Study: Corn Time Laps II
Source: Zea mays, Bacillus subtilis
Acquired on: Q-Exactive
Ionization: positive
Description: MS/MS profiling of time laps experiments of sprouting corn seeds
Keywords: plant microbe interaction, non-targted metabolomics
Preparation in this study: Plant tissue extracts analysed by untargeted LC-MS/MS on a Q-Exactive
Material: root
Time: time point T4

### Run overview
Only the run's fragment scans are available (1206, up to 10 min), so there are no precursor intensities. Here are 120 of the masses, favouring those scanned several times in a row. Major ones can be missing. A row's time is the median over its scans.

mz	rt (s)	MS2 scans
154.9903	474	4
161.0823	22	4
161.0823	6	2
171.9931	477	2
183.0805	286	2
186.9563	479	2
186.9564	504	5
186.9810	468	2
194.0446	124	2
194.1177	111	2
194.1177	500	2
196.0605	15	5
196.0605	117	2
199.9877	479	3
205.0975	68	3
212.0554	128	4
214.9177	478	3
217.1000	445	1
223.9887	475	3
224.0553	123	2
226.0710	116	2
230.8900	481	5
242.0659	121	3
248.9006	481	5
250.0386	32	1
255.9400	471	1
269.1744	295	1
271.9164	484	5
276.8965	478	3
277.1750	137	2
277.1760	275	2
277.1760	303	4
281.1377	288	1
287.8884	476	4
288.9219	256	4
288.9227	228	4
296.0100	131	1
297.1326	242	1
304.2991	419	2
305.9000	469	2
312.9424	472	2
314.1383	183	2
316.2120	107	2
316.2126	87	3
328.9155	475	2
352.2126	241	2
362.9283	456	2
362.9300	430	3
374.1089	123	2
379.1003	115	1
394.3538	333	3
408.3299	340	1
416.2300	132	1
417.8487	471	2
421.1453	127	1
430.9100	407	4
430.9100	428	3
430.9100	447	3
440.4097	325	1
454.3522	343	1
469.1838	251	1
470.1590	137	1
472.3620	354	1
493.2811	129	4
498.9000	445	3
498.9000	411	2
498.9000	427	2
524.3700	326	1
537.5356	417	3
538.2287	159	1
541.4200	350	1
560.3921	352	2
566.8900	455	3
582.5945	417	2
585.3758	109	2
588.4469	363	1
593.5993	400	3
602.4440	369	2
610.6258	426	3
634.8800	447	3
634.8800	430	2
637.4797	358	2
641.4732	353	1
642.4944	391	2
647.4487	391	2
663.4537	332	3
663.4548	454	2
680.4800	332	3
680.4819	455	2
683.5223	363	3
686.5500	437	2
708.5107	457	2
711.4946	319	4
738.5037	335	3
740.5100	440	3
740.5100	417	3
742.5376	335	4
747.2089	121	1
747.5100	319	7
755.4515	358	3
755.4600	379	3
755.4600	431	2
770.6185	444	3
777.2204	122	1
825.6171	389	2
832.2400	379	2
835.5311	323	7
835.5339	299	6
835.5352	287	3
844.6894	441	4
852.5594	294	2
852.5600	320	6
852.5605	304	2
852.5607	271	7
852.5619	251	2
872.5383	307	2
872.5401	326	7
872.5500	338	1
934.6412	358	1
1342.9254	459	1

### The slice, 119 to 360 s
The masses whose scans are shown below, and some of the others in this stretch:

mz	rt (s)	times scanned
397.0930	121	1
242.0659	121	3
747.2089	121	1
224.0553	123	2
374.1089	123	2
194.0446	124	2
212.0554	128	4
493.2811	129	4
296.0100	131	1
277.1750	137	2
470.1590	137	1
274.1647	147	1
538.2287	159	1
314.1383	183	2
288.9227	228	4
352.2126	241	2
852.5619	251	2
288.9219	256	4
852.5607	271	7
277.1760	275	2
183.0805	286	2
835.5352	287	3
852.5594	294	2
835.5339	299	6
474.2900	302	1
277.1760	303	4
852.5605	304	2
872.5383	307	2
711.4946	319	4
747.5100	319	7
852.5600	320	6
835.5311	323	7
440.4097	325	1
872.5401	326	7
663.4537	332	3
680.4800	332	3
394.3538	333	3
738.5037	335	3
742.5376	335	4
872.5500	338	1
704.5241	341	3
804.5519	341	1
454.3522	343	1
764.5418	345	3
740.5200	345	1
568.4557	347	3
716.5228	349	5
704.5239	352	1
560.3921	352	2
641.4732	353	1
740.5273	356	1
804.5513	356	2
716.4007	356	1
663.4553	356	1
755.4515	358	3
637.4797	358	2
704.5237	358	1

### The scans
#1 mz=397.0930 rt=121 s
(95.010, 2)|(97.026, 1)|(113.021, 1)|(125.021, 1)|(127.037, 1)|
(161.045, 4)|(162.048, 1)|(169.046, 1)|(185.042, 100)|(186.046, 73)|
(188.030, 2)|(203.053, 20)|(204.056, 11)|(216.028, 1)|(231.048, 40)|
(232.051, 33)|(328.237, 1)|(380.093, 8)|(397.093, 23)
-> Ion C15H19NNaO10+, likely [M+Na]+ of C15H19NO10; structure open. What was isolated is the M+1 isotope of that ion.

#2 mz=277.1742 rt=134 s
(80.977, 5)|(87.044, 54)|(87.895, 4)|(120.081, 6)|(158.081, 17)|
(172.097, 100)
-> Ion formula probably C12H25N2O5+.
Assigned peaks: 87.044 C4H7O2+; 120.081 C8H10N+; 158.081 C7H12NO3+; 172.097 C8H14NO3+

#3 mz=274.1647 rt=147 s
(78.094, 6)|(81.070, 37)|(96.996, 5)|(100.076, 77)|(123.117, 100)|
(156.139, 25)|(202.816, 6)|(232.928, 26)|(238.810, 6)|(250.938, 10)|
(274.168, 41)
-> Ion C13H24NO5+, likely [M+H]+ of C13H23NO5; structure open.
Possible structures for C13H23NO5 [M+H]+ (probability): CC1(C)CC(OC(=O)CCC(=O)O)CC(C)(C)N1O: 0.28; CC(C(=O)O)C(=O)OC1CC(C)(C)N(O)C(C)(C)C1: 0.09; CC1(C)CCC(OC(=O)CCC(=O)O)C(C)(C)N1O: 0.05; CC1(C)CC(O)CC(C)(C)N1OC(=O)CCC(=O)O: 0.04; 1-O-ethyl 2-O-(1-hydroxy-2,2,6,6-tetramethylpiperidin-4-yl), CCOC(=O)C(=O)OC1CC(C)(C)N(O)C(C)(C)C1: 0.04; something else: 0.50
Assigned peaks: 81.070 C6H9+; 100.076 C5H10NO+; 123.117 C9H15+; 156.139 C9H18NO+; 274.168 C13H24NO5+ (precursor)

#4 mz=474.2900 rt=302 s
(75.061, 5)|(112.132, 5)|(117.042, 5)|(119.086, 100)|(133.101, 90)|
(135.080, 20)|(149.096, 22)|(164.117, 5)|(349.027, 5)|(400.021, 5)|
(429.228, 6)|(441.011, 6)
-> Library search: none. No formula scored well. Fragments with one fitting formula: 133.101 C10H13+, 119.086 C9H11+.

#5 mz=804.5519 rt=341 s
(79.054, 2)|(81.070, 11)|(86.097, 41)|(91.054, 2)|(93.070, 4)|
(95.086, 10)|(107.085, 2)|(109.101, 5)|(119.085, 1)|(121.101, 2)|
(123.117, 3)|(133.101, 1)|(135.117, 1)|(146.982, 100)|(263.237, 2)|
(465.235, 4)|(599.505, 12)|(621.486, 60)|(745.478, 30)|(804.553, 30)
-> Composition C44H80NNaO8P+; not identified further. Class: Glycerophospholipids.
Assigned peaks: 81.070 C6H9+; 86.097 C5H12N+; 93.070 C7H9+; 95.086 C7H11+; 109.101 C8H13+; 146.982 C2H5NaO4P+; 599.505 C39H67O4+; 745.478 C41H71NaO8P+; 804.553 C44H80NNaO8P+ (precursor)

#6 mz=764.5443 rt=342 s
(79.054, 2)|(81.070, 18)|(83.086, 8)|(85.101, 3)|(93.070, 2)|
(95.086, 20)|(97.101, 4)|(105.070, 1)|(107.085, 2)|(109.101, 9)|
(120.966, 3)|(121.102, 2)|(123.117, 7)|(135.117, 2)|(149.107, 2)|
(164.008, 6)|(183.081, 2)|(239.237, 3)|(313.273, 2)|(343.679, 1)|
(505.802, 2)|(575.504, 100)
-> Fragments are those of a phosphatidylglycerol (or its isomer BMP). Mass fits PG 34:2, C40H75O10P, as [M+NH4]+.
Assigned peaks: 81.070 C6H9+; 83.086 C6H11+; 95.086 C7H11+; 109.101 C8H13+; 123.117 C9H15+; 575.504 C37H67O4+

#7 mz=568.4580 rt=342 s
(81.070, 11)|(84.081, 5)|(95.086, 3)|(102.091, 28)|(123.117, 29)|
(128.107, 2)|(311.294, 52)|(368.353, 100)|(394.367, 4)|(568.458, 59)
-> Composition C33H62NO6+; not identified further. Class: Fatty Acyls.
Assigned peaks: 81.070 C6H9+; 84.081 C5H10N+; 102.091 C5H12NO+; 123.117 C9H15+; 311.294 C20H39O2+; 368.353 C23H46NO2+; 394.367 C25H48NO2+; 568.458 C33H62NO6+ (precursor)

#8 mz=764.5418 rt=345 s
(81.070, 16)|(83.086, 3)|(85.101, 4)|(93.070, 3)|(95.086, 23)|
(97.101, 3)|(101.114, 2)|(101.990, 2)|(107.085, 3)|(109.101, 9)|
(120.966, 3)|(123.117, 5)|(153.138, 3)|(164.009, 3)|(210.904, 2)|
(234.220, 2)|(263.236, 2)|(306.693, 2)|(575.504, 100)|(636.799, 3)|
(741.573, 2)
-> [M+NH4]+ of PG 34:2, C40H75O10P (rule-based lipid annotation).
Assigned peaks: 81.070 C6H9+; 85.101 C6H13+; 95.086 C7H11+; 109.101 C8H13+; 123.117 C9H15+; 575.504 C37H67O4+

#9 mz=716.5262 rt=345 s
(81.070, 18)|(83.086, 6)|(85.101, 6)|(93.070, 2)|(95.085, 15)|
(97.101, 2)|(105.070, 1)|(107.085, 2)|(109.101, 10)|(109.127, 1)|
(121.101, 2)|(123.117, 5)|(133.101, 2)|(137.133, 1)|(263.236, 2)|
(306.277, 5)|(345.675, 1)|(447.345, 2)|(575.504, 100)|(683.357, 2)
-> Level 3: PE 34:2 | C39H74NO8P | [M+H]+.
Assigned peaks: 81.070 C6H9+; 83.086 C6H11+; 85.101 C6H13+; 95.085 C7H11+; 109.101 C8H13+; 123.117 C9H15+; 575.504 C37H67O4+

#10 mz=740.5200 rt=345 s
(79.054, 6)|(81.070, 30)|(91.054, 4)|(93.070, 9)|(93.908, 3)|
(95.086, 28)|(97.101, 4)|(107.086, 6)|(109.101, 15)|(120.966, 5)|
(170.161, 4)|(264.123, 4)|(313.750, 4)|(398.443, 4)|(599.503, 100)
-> PE 36:4, C41H74NO8P, [M+H]+; phosphatidylethanolamine by its class-specific fragments.
Assigned peaks: 79.054 C6H7+; 81.070 C6H9+; 93.070 C7H9+; 95.086 C7H11+; 107.086 C8H11+; 109.101 C8H13+; 599.503 C39H67O4+

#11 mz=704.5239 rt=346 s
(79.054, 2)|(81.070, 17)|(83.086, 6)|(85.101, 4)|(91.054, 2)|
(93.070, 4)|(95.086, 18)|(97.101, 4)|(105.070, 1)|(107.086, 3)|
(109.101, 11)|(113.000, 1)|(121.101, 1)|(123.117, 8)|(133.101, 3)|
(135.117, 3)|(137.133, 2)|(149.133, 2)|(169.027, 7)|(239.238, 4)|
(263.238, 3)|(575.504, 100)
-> Composition C38H75NO8P+; not identified further. Class: Glycerophospholipids.
Assigned peaks: 81.070 C6H9+; 83.086 C6H11+; 95.086 C7H11+; 109.101 C8H13+; 123.117 C9H15+; 169.027 C4H10O5P+; 575.504 C37H67O4+

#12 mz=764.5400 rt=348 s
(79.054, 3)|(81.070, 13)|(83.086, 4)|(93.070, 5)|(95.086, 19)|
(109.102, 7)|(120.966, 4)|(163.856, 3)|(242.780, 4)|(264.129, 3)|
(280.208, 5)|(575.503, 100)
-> Level 3: PG 34:2 | C40H75O10P | [M+NH4]+.
Assigned peaks: 81.070 C6H9+; 83.086 C6H11+; 93.070 C7H9+; 95.086 C7H11+; 109.102 C8H13+; 575.503 C37H67O4+

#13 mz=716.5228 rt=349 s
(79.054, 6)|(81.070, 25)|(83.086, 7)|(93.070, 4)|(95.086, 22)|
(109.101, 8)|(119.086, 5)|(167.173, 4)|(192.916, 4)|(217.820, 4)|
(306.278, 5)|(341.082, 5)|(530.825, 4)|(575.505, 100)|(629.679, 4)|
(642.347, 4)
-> Fragments are those of a phosphatidylethanolamine. Mass fits PE 34:2, C39H74NO8P, as [M+H]+. Sum composition; the individual chains are not resolved.
Assigned peaks: 79.054 C6H7+; 81.070 C6H9+; 83.086 C6H11+; 93.070 C7H9+; 95.086 C7H11+; 109.101 C8H13+; 119.086 C9H11+; 306.278 C20H36NO+; 575.505 C37H67O4+

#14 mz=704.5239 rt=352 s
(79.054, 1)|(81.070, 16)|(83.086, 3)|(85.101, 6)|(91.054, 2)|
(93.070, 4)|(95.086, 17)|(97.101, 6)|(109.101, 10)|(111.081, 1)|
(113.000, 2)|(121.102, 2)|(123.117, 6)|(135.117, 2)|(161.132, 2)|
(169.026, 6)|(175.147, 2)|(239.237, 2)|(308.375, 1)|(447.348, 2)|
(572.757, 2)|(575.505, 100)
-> Composition C38H75NO8P+; not identified further. Class: Glycerophospholipids.
Assigned peaks: 81.070 C6H9+; 85.101 C6H13+; 95.086 C7H11+; 97.101 C7H13+; 109.101 C8H13+; 123.117 C9H15+; 169.026 C4H10O5P+; 575.505 C37H67O4+

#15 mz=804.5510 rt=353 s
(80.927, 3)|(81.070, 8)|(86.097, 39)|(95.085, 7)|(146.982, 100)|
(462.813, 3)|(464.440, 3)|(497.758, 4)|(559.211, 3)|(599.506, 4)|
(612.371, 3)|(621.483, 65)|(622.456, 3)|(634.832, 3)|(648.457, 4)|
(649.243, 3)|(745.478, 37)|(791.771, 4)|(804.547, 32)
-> Ion C44H80NNaO8P+, likely [M+Na]+ of C44H80NO8P; structure open. Class: Glycerophospholipids.
Assigned peaks: 81.070 C6H9+; 86.097 C5H12N+; 95.085 C7H11+; 146.982 C2H5NaO4P+; 745.478 C41H71NaO8P+; 804.547 C44H80NNaO8P+ (precursor)

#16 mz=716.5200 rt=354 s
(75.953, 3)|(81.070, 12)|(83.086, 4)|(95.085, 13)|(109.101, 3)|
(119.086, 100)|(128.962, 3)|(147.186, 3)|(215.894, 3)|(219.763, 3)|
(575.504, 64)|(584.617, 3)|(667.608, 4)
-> Lipid: PE 34:2 (C39H74NO8P, [M+H]+).
Assigned peaks: 81.070 C6H9+; 83.086 C6H11+; 95.085 C7H11+; 119.086 C9H11+; 575.504 C37H67O4+

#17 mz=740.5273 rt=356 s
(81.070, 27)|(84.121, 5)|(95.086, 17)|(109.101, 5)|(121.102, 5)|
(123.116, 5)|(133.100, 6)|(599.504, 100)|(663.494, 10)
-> Lipid: PE 36:4 (C41H74NO8P, [M+H]+).
Assigned peaks: 81.070 C6H9+; 95.086 C7H11+; 109.101 C8H13+; 121.102 C9H13+; 133.100 C10H13+; 599.504 C39H67O4+; 663.494 C36H72O8P+

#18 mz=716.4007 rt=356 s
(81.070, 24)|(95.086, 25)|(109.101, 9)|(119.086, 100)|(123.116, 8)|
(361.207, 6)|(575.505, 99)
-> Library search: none. No formula scored well. Fragments with one fitting formula: 123.116 C9H15+, 119.086 C9H11+, 109.101 C8H13+, 95.086 C7H11+, 81.070 C6H9+.

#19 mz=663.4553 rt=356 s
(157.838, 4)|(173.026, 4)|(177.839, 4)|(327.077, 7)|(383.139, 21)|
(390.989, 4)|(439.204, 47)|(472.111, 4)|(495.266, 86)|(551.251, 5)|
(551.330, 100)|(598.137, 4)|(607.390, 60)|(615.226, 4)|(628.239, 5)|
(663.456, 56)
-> Tris(2,4-di-tert-butylphenyl)phosphate, C42H63O4P, [M+H]+, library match (level 2). SMILES CC(C)(C)c1ccc(OP(=O)(Oc2ccc(C(C)(C)C)cc2C(C)(C)C)Oc2ccc(C(C)(C)C)cc2C(C)(C)C)c(C(C)(C)C)c1. Belongs to Organic acids and derivatives / Organic phosphoric acids and derivatives.
Assigned peaks: 439.204 C26H32O4P+; 495.266 C30H40O4P+; 551.330 C34H48O4P+; 607.390 C38H56O4P+; 663.456 C42H64O4P+ (precursor)

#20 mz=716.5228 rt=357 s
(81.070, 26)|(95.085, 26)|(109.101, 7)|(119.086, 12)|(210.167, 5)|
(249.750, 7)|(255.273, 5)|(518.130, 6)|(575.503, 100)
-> Lipid: PE 34:2 (C39H74NO8P, [M+H]+).
Assigned peaks: 81.070 C6H9+; 95.085 C7H11+; 109.101 C8H13+; 119.086 C9H11+; 575.503 C37H67O4+

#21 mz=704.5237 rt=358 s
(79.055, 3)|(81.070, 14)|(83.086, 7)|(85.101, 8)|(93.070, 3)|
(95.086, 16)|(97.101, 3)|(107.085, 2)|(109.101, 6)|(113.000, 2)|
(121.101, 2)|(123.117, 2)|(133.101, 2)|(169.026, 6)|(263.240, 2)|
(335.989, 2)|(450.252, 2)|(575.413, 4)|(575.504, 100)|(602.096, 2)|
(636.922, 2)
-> Composition C38H75NO8P+; not identified further. Class: Glycerophospholipids.
Assigned peaks: 81.070 C6H9+; 83.086 C6H11+; 85.101 C6H13+; 95.086 C7H11+; 109.101 C8H13+; 169.026 C4H10O5P+; 575.504 C37H67O4+

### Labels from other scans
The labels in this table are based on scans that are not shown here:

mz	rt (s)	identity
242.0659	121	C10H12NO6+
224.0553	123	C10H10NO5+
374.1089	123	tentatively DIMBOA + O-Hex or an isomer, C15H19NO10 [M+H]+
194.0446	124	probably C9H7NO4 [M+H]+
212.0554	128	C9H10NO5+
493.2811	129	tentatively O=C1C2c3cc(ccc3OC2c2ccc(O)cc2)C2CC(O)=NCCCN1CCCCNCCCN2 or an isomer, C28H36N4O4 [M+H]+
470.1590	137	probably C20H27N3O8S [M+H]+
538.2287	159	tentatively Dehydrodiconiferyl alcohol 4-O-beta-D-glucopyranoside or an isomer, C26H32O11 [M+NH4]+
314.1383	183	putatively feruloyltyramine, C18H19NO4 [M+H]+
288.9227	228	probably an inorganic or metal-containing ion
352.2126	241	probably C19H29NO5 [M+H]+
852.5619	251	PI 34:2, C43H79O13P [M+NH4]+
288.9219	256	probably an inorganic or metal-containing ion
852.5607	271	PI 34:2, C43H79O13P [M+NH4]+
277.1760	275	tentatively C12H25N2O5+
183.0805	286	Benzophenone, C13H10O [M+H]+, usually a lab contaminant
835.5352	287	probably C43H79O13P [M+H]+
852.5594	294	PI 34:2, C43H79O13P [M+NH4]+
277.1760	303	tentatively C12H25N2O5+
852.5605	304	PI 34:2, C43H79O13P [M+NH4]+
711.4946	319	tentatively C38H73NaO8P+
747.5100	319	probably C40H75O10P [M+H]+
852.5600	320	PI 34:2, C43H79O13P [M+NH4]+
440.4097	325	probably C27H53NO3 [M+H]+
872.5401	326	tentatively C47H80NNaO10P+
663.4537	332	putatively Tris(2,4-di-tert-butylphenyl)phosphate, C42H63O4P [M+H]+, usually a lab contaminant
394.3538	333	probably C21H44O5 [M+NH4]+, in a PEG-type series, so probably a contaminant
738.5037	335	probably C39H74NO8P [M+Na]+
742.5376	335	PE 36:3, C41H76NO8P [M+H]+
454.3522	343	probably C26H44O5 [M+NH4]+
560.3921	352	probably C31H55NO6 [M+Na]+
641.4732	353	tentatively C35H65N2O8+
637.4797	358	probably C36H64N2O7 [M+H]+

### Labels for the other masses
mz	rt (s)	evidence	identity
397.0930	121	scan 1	perhaps an isotope peak of C15H19NNaO10+
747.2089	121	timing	probably [2M+H]+ of the molecule that gives 374.1089 (tentatively DIMBOA + O-Hex or an isomer)
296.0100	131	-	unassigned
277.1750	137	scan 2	tentatively C12H25N2O5+
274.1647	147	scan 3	probably C13H23NO5 [M+H]+
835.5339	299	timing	probably [M+H]+ of the molecule that gives 852.5594 (PI 34:2)
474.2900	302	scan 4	unassigned
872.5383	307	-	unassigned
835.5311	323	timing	probably [M+H]+ of the molecule that gives 852.5600 (PI 34:2)
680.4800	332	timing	probably [M+NH4]+ of the molecule that gives 663.4537 (putatively Tris(2,4-di-tert-butylphenyl)phosphate), usually a lab contaminant
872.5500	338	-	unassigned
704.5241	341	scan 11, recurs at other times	C38H75NO8P+ (perhaps background, or a peak's tail)
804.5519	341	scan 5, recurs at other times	C44H80NNaO8P+ (perhaps background, or a peak's tail)
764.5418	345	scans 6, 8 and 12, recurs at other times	PG 34:2 or its isomer BMP, C40H75O10P [M+NH4]+ (perhaps background, or a peak's tail)
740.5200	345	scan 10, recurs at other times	PE 36:4, C41H74NO8P [M+H]+ (perhaps background, or a peak's tail)
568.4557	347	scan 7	C33H62NO6+
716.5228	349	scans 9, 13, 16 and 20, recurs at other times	PE 34:2, C39H74NO8P [M+H]+ (perhaps background, or a peak's tail)
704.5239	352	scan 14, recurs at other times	C38H75NO8P+ (perhaps background, or a peak's tail)
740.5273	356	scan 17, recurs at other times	PE 36:4, C41H74NO8P [M+H]+ (perhaps background, or a peak's tail)
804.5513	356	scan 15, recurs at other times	probably C44H80NO8P [M+Na]+ (perhaps background, or a peak's tail)
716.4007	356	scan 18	unassigned
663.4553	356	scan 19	putatively Tris(2,4-di-tert-butylphenyl)phosphate, C42H63O4P [M+H]+, usually a lab contaminant
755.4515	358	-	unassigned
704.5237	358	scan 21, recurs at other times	C38H75NO8P+ (perhaps background, or a peak's tail)

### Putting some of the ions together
- At 123 s, 2 masses probably come from one molecule, tentatively DIMBOA + O-Hex or an isomer (C15H19NO10): 374.1089 [M+H]+ and 747.2089 [2M+H]+.
- At 294 s, 2 masses probably come from one molecule, PI 34:2 (C43H79O13P): 852.5594 [M+NH4]+ and 835.5339 [M+H]+.
- At 320 s, 2 masses probably come from one molecule, PI 34:2 (C43H79O13P): 852.5600 [M+NH4]+ and 835.5311 [M+H]+.
- At 332 s, 2 masses probably come from one molecule, putatively Tris(2,4-di-tert-butylphenyl)phosphate (C42H63O4P), usually a lab contaminant: 663.4537 [M+H]+ and 680.4800 [M+NH4]+.